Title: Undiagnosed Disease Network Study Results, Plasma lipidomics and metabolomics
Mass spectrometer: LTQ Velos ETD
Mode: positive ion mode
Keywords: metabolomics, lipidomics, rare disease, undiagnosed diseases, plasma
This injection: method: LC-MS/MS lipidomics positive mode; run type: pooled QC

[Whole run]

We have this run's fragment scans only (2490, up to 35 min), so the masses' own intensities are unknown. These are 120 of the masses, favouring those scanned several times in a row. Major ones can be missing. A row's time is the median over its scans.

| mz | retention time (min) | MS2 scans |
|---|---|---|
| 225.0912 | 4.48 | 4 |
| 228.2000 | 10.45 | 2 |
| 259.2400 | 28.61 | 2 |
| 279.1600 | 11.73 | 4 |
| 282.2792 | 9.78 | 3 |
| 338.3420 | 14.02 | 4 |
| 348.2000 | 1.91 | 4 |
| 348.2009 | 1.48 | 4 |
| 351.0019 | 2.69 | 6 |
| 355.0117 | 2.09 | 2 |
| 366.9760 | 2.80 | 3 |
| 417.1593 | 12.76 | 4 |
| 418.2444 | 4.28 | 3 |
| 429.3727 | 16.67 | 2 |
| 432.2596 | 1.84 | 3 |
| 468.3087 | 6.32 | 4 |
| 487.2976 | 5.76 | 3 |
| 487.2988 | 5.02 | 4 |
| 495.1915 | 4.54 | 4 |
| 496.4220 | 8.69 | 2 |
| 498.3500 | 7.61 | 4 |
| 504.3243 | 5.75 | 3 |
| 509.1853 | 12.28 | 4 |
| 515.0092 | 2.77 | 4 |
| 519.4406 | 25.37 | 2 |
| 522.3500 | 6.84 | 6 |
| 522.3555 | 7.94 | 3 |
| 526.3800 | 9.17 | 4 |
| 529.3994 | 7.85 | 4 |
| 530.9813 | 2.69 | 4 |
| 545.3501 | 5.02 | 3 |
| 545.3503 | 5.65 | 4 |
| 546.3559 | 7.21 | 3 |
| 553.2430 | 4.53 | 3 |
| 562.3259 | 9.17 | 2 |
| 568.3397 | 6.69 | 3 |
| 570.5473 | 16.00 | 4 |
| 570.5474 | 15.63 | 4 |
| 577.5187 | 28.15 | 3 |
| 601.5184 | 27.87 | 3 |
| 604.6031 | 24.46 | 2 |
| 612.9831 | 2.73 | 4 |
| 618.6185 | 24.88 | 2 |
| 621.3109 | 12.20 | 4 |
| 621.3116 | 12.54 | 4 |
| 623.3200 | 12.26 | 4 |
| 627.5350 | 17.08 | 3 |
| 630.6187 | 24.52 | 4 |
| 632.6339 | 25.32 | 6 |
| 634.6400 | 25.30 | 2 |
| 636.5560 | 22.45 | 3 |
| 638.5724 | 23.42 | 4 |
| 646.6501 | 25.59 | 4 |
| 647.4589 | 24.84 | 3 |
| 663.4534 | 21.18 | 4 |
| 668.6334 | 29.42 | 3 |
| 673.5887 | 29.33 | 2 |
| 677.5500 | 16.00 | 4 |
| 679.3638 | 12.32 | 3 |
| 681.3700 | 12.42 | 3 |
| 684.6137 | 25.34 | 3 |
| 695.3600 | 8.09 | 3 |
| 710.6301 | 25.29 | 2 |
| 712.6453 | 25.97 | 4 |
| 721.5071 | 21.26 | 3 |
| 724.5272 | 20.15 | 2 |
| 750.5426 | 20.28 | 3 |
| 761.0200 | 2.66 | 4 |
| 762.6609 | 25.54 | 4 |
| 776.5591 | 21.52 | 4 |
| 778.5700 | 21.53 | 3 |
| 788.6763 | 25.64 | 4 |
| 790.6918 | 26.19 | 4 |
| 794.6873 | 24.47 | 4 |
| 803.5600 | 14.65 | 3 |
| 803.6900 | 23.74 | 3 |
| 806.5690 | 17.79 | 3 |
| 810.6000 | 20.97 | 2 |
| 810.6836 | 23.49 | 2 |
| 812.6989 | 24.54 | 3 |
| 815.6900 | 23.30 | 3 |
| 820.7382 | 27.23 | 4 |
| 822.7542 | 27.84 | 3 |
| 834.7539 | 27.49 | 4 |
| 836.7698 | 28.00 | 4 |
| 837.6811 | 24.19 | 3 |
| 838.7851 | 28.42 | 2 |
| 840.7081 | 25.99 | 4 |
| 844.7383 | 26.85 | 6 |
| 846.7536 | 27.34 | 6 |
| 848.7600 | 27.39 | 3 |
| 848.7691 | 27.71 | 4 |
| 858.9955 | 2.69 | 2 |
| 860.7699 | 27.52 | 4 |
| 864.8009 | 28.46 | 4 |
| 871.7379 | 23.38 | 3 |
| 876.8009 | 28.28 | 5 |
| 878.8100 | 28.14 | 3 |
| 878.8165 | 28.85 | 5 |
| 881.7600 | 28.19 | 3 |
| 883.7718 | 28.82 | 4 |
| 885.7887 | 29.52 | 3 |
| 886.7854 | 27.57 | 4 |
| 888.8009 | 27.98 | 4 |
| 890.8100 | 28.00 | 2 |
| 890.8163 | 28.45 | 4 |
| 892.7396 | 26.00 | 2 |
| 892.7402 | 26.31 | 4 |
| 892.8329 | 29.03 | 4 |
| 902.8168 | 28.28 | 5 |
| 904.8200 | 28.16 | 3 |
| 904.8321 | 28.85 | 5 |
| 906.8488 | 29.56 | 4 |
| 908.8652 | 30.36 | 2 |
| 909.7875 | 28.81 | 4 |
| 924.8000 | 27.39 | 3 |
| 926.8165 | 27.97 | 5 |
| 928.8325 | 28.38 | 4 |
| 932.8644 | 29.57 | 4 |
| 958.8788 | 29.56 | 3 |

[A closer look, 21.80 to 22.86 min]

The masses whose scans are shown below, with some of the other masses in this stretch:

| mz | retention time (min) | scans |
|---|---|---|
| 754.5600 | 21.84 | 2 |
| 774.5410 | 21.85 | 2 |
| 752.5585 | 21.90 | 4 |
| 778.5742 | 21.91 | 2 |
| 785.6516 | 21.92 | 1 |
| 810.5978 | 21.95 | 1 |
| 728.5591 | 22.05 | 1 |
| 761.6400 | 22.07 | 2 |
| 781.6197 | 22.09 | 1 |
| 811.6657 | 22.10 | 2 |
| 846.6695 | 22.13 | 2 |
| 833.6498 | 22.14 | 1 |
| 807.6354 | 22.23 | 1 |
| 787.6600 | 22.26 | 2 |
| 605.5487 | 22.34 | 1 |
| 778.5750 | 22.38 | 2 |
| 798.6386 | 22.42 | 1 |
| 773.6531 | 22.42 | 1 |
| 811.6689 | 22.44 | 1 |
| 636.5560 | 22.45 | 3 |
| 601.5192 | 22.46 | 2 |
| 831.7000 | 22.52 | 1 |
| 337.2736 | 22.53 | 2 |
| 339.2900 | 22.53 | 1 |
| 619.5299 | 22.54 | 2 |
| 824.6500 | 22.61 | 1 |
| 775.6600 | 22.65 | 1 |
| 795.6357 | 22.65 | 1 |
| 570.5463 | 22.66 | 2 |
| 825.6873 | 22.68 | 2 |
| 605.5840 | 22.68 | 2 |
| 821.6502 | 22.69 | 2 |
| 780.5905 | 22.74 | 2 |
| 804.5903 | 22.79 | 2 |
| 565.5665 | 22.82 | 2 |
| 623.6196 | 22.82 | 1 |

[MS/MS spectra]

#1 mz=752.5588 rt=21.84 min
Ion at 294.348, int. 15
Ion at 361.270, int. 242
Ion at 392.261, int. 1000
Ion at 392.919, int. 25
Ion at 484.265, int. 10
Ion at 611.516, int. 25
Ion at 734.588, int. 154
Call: Best ion formula, uncertain: C43H79NO7P+. Estimated probability 0.81.

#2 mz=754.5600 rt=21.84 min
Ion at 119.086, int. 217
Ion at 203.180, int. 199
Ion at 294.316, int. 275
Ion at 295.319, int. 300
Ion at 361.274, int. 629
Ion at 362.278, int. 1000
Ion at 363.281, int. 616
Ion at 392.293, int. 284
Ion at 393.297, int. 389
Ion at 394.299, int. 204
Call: Fragments with one fitting formula: 119.086 C9H11+. Formula: undetermined. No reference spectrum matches.

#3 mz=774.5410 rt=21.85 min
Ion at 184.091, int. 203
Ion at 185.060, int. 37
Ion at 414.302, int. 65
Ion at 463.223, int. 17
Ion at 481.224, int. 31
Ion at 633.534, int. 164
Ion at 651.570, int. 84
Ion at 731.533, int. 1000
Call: Likely the lipid LPE 38:5 (C43H78NO7P, [M+Na]+). This scan alone may not settle the call. Estimated probability 0.72.
Peak formulas, by exact mass: 414.302 = C26H40NO3+; 633.534 = C38H75NaO3P+; 651.570 = C42H76NaO3+; 731.533 = C42H77NaO6P+ loss of HNCO

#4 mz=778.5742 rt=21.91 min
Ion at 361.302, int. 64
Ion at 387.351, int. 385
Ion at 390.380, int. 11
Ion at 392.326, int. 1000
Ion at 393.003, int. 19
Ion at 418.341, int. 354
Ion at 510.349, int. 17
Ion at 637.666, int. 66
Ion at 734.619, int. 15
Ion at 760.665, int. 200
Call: Best ion formula, uncertain: C45H81NO7P+. This scan alone may not settle the call.

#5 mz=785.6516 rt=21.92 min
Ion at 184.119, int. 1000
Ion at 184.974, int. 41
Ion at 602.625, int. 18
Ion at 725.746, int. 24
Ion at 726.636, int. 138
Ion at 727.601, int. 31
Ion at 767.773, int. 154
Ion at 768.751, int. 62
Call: Best ion formula, uncertain: C45H90N2O6P+.

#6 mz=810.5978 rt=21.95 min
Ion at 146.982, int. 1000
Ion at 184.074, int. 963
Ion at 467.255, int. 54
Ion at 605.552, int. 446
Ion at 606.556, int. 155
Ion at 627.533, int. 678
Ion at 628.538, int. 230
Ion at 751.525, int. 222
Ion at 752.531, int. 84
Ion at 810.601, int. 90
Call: Ion formula C44H86NNaO8P+; adduct and structure open. This scan alone may not settle the call. Estimated probability 0.92.
Peak formulas, by exact mass: 146.982 = C2H5NaO4P+; 467.255 = C23H41NaO6P+; 605.552 = C39H73O4+; 751.525 = C41H77NaO8P+ loss of C3H9N; 810.601 = C44H86NNaO8P+ (precursor)

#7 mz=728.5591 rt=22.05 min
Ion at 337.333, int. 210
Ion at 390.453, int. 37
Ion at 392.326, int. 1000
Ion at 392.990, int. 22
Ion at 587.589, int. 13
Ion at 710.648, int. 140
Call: Best ion formula, uncertain: C41H79NO7P+. This scan alone may not settle the call.

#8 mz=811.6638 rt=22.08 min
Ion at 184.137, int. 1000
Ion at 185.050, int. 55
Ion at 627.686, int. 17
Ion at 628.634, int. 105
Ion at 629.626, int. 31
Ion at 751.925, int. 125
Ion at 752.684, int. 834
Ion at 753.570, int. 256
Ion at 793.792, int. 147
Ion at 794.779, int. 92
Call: Best ion formula, uncertain: C47H92N2O6P+. This scan alone may not settle the call.

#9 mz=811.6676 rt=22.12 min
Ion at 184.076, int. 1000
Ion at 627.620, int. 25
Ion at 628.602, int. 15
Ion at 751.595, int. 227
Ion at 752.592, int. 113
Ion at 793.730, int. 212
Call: Tentatively the lipid SM 42:3;O2 (C47H91N2O6P, [M+H]+). This scan alone may not settle the call. Estimated probability 0.63.
Peak formulas, by exact mass: 184.076 = C12H10NO+; 752.592 = C44H83NO6P+ loss of C3H9N

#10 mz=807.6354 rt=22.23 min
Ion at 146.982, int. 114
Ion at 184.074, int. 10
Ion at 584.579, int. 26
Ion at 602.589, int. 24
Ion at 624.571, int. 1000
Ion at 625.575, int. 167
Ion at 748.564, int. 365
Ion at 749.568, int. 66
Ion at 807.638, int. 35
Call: Tentatively the lipid SM 40:2;O2 (C45H89N2O6P, [M+Na]+). Estimated probability 0.50.
Peak formulas, by exact mass: 146.982 = C2H5NaO4P+; 748.564 = C42H80NNaO6P+ loss of C3H9N; 807.638 = C45H89N2NaO6P+ (precursor)

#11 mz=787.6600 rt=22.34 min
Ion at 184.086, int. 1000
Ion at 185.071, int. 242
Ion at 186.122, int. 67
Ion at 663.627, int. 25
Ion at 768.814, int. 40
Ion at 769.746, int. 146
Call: Tentatively the lipid SM 40:2;O2 (C45H89N2O6P, [M+H]+). What was isolated is the M+2 isotope of that ion. Estimated probability 0.54.

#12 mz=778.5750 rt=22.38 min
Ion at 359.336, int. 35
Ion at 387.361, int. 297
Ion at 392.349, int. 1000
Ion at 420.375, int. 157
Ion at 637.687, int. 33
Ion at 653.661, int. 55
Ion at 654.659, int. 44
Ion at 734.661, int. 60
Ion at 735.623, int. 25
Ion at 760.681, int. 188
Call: Best ion formula, uncertain: C45H81NO7P+. This scan alone may not settle the call.

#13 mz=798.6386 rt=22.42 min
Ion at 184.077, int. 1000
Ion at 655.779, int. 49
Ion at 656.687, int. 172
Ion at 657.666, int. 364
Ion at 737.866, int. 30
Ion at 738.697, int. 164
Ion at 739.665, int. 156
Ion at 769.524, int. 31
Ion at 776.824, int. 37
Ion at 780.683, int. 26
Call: Likely the lipid PC O-38:3 (C46H88NO7P, [M+H]+). Estimated probability 0.73.
Peak formulas, by exact mass: 184.077 = C12H10NO+

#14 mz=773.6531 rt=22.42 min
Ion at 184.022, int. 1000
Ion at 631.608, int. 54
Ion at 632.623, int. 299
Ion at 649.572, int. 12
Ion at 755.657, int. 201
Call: Ion formula C44H90N2O6P+; adduct and structure open. This scan alone may not settle the call.

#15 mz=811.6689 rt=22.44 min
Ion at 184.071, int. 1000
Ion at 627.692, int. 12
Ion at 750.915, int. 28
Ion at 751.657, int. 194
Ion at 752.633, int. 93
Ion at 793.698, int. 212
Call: Best ion formula, uncertain: C47H92N2O6P+.

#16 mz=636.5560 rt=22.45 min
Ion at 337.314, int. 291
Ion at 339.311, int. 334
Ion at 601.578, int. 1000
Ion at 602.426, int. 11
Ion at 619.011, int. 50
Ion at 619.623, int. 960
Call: Best ion formula, uncertain: C39H74NO5+. This scan alone may not settle the call. Much of the strong signal is not assigned to this ion.

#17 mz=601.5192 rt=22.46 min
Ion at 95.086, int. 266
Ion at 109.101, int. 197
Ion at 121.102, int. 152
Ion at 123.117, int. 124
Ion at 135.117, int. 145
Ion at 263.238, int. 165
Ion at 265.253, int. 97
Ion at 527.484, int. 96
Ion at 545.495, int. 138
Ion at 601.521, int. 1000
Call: Best ion formula, uncertain: C39H69O4+. Estimated probability 0.85.
Peak formulas, by exact mass: 95.086 = C7H11+; 109.101 = C8H13+; 121.102 = C9H13+; 123.117 = C9H15+; 135.117 = C10H15+; 263.238 = C18H31O+; 265.253 = C18H33O+; 527.484 = C36H63O2+ loss of C3H6O2; 545.495 = C36H65O3+ loss of C3H4O; 601.521 = C39H69O4+ (precursor)

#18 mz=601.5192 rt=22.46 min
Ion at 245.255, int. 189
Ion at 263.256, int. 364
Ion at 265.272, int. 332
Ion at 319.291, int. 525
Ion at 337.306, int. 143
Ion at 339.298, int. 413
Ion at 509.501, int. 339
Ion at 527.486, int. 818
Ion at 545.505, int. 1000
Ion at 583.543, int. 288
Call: Best ion formula, uncertain: C39H69O4+. This scan alone may not settle the call.

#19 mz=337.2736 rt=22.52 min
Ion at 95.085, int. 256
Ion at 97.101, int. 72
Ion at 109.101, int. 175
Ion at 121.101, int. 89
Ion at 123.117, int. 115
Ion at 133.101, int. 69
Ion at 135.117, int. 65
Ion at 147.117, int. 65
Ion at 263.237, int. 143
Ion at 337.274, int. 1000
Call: Ion formula C21H37O3+; adduct and structure open. Estimated probability 1.00.
Peak formulas, by exact mass: 95.085 = C7H11+; 97.101 = C7H13+; 109.101 = C8H13+; 121.101 = C9H13+; 123.117 = C9H15+; 133.101 = C10H13+; 135.117 = C10H15+; 147.117 = C11H15+; 263.237 = C18H31O+ loss of C3H6O2; 337.274 = C21H37O3+ (precursor)

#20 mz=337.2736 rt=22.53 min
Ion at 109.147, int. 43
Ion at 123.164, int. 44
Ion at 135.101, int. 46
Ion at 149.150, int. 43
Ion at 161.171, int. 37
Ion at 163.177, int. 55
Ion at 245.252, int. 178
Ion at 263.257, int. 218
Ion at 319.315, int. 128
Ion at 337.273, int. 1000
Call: Best ion formula, uncertain: C21H37O3+. This scan alone may not settle the call.

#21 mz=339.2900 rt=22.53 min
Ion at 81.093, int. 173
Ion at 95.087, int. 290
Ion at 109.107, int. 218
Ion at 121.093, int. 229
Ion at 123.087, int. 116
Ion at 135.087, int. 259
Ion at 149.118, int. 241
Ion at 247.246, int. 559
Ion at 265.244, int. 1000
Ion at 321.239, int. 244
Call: Best ion formula, uncertain: C21H39O3+. This scan alone may not settle the call.

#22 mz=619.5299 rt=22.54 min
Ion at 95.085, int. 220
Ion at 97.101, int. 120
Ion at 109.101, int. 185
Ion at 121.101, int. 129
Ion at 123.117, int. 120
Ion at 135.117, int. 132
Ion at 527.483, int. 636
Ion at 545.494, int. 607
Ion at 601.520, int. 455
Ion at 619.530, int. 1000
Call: C39H71O5+; most likely C39H70O5 as [M+H]+. No structure assigned. Estimated probability 0.85.
Peak formulas, by exact mass: 95.085 = C7H11+; 97.101 = C7H13+; 109.101 = C8H13+; 121.101 = C9H13+; 123.117 = C9H15+; 135.117 = C10H15+; 527.483 = C36H63O2+ loss of C3H8O3; 545.494 = C36H65O3+ loss of C3H6O2; 601.520 = C39H69O4+ loss of H2O; 619.530 = C39H71O5+ (precursor)

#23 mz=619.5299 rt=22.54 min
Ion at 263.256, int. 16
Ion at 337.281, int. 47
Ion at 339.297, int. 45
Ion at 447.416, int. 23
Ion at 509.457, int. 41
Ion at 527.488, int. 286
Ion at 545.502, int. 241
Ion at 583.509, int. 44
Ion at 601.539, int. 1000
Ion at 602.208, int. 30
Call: Ion formula C39H71O5+; adduct and structure open. This scan alone may not settle the call. Much of the strong signal is not assigned to this ion.

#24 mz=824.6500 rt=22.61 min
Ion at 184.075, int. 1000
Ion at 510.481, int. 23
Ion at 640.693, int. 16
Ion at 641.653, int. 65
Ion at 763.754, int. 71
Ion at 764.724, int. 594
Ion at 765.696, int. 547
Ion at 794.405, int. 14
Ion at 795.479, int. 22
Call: Lipid: PC O-40:4 (C48H90NO7P, [M+H]+).

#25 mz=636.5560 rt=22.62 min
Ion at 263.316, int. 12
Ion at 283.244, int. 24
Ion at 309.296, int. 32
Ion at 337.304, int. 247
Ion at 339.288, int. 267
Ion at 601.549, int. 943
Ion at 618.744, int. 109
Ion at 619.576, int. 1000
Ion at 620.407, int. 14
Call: Best ion formula, uncertain: C39H74NO5+. This scan alone may not settle the call. Much of the strong signal is not assigned to this ion.

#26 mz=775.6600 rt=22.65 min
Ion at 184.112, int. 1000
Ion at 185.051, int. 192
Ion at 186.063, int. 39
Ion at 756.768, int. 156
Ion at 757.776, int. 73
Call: Tentatively the lipid SM 39:1;O2 (C44H89N2O6P, [M+H]+). What was isolated is the M+2 isotope of that ion. Estimated probability 0.56.

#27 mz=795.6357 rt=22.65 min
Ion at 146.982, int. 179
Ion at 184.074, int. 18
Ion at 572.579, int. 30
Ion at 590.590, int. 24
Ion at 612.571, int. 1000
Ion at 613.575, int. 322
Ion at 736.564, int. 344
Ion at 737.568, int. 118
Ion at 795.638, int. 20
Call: C44H89N2NaO6P+; most likely C44H89N2O6P as [M+Na]+. No structure assigned. Estimated probability 0.78.
Peak formulas, by exact mass: 146.982 = C2H5NaO4P+; 736.564 = C41H80NNaO6P+ loss of C3H9N; 795.638 = C44H89N2NaO6P+ (precursor)

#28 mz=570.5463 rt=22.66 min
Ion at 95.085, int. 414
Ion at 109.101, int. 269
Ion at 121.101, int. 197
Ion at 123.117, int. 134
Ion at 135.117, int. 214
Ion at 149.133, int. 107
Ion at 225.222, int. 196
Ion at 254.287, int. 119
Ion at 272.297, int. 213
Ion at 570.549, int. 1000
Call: Best ion formula, uncertain: C35H72NO4+. This scan alone may not settle the call. Estimated probability 0.77.
Peak formulas, by exact mass: 95.085 = C7H11+; 109.101 = C8H13+; 121.101 = C9H13+; 123.117 = C9H15+; 135.117 = C10H15+; 149.133 = C11H17+; 225.222 = C15H29O+; 570.549 = C35H72NO4+ (precursor)

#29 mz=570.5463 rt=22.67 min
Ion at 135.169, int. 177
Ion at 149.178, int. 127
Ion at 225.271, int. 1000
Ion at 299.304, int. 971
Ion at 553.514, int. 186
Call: Best ion formula, uncertain: C35H72NO4+. This scan alone may not settle the call.

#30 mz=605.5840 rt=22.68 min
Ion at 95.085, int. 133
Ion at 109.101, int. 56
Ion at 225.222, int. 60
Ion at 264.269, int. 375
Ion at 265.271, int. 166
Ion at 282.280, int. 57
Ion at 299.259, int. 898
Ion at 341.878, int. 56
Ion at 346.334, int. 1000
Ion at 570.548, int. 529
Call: Mass differences fit H2O + NH3 to 570.548. Fragments with one fitting formula: 109.101 C8H13+, 95.085 C7H11+. Formula: undetermined. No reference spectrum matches.

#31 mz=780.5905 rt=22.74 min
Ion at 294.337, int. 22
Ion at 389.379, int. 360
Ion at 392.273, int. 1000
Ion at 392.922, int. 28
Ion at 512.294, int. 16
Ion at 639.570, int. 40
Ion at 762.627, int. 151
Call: Ion formula C45H83NO7P+; adduct and structure open. Estimated probability 0.92. Likely class: Glycerophospholipids. This scan alone may not settle the call.
Peak formulas, by exact mass: 389.379 = C27H49O+

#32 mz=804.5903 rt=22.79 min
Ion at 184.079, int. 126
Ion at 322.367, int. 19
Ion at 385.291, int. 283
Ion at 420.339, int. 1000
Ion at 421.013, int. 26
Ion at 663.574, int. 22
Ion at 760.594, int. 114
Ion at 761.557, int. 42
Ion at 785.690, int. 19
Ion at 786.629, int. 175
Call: Ion formula C47H83NO7P+; adduct and structure open. This scan alone may not settle the call. Estimated probability 0.98.
Peak formulas, by exact mass: 385.291 = C29H37+

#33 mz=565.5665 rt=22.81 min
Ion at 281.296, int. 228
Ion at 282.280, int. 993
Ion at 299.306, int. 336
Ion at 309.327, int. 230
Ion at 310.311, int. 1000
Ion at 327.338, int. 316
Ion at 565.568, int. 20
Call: Likely N-[2-(hexadecanoylamino)ethyl]octadecanamide, CCCCCCCCCCCCCCCCCC(=O)NCCNC(=O)CCCCCCCCCCCCCCC or a close isomer (C36H72N2O2, [M+H]+). Estimated probability 0.73.
Peak formulas, by exact mass: 281.296 = C18H37N2+; 282.280 = C18H36NO+; 299.306 = C18H39N2O+; 309.327 = C20H41N2+; 310.311 = C20H40NO+; 327.338 = C20H43N2O+; 565.568 = C36H73N2O2+ (precursor)

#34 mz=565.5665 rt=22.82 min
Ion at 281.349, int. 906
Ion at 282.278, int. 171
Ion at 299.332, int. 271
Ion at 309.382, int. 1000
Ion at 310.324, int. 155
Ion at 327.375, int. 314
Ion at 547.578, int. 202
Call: Ion formula C36H73N2O2+; adduct and structure open. This scan alone may not settle the call. Much of the strong signal is not assigned to this ion.

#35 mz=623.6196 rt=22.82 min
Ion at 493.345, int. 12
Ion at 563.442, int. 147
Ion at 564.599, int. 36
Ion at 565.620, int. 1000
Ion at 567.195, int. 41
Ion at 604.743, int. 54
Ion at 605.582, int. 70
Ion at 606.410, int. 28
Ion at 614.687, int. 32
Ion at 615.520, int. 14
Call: Reads as inorganic or metal-containing ion. This scan alone may not settle the call. Estimated probability 0.78.

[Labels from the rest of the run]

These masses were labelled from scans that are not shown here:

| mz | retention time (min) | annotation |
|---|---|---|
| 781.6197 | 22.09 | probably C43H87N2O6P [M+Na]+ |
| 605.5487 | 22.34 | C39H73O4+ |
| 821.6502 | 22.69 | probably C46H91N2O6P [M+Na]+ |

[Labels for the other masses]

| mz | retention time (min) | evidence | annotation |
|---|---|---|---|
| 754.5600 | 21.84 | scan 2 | unlabelled |
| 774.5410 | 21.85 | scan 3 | likely LPE 38:5, C43H78NO7P [M+Na]+ |
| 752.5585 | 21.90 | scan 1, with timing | probably [M+H]+ of the molecule that gives 774.5410 (likely LPE 38:5) |
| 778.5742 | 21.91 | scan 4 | tentatively C45H81NO7P+ |
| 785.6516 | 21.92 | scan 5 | tentatively C45H90N2O6P+ |
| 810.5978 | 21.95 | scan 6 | probably C44H86NNaO8P+ |
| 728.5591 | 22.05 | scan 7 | tentatively C41H79NO7P+ |
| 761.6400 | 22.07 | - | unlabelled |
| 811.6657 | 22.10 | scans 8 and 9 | tentatively SM 42:3;O2, C47H91N2O6P [M+H]+ |
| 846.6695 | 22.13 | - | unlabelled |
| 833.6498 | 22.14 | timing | probably [M+Na]+ of the molecule that gives 811.6657 (tentatively SM 42:3;O2) |
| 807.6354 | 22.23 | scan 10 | tentatively SM 40:2;O2, C45H89N2O6P [M+Na]+ |
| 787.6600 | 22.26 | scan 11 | perhaps an isotope peak of C45H90N2O6P+ |
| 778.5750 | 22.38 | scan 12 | tentatively C45H81NO7P+ |
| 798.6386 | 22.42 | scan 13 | likely PC O-38:3, C46H88NO7P [M+H]+ |
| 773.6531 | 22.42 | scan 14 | probably C44H90N2O6P+ |
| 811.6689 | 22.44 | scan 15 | tentatively C47H92N2O6P+ |
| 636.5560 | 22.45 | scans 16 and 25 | tentatively C39H74NO5+ (the spectrum may be mixed) |
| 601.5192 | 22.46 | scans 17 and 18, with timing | probably [M+H-H2O]+ of the molecule that gives 619.5299 (C39H70O5) |
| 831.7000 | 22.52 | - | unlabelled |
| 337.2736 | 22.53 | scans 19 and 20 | C21H37O3+ |
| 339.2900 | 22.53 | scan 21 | tentatively C21H39O3+ |
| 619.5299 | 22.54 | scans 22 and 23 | probably C39H70O5 [M+H]+ |
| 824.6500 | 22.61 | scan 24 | PC O-40:4, C48H90NO7P [M+H]+ |
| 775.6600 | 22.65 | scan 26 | perhaps an isotope peak of C44H90N2O6P+ |
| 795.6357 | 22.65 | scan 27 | probably C44H89N2O6P [M+Na]+ |
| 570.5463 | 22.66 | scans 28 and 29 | tentatively C35H72NO4+ |
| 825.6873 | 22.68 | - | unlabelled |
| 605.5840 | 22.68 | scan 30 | unlabelled |
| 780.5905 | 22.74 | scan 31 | probably C45H83NO7P+ |
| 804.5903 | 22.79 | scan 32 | probably C47H83NO7P+ |
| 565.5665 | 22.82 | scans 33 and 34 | likely N-[2-(hexadecanoylamino)ethyl]octadecanamide or an isomer, C36H72N2O2 [M+H]+, usually a lab contaminant |
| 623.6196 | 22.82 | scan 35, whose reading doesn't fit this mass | unlabelled |

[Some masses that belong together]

- At 21.85 min, 2 masses probably come from one molecule, likely LPE 38:5 (C43H78NO7P): 774.5410 [M+Na]+ and 752.5585 [M+H]+.
- At 22.10 min, 2 masses probably come from one molecule, tentatively SM 42:3;O2 (C47H91N2O6P): 811.6657 [M+H]+ and 833.6498 [M+Na]+.
- At 22.54 min, 2 masses probably come from one molecule, C39H70O5: 619.5299 [M+H]+ and 601.5192 [M+H-H2O]+.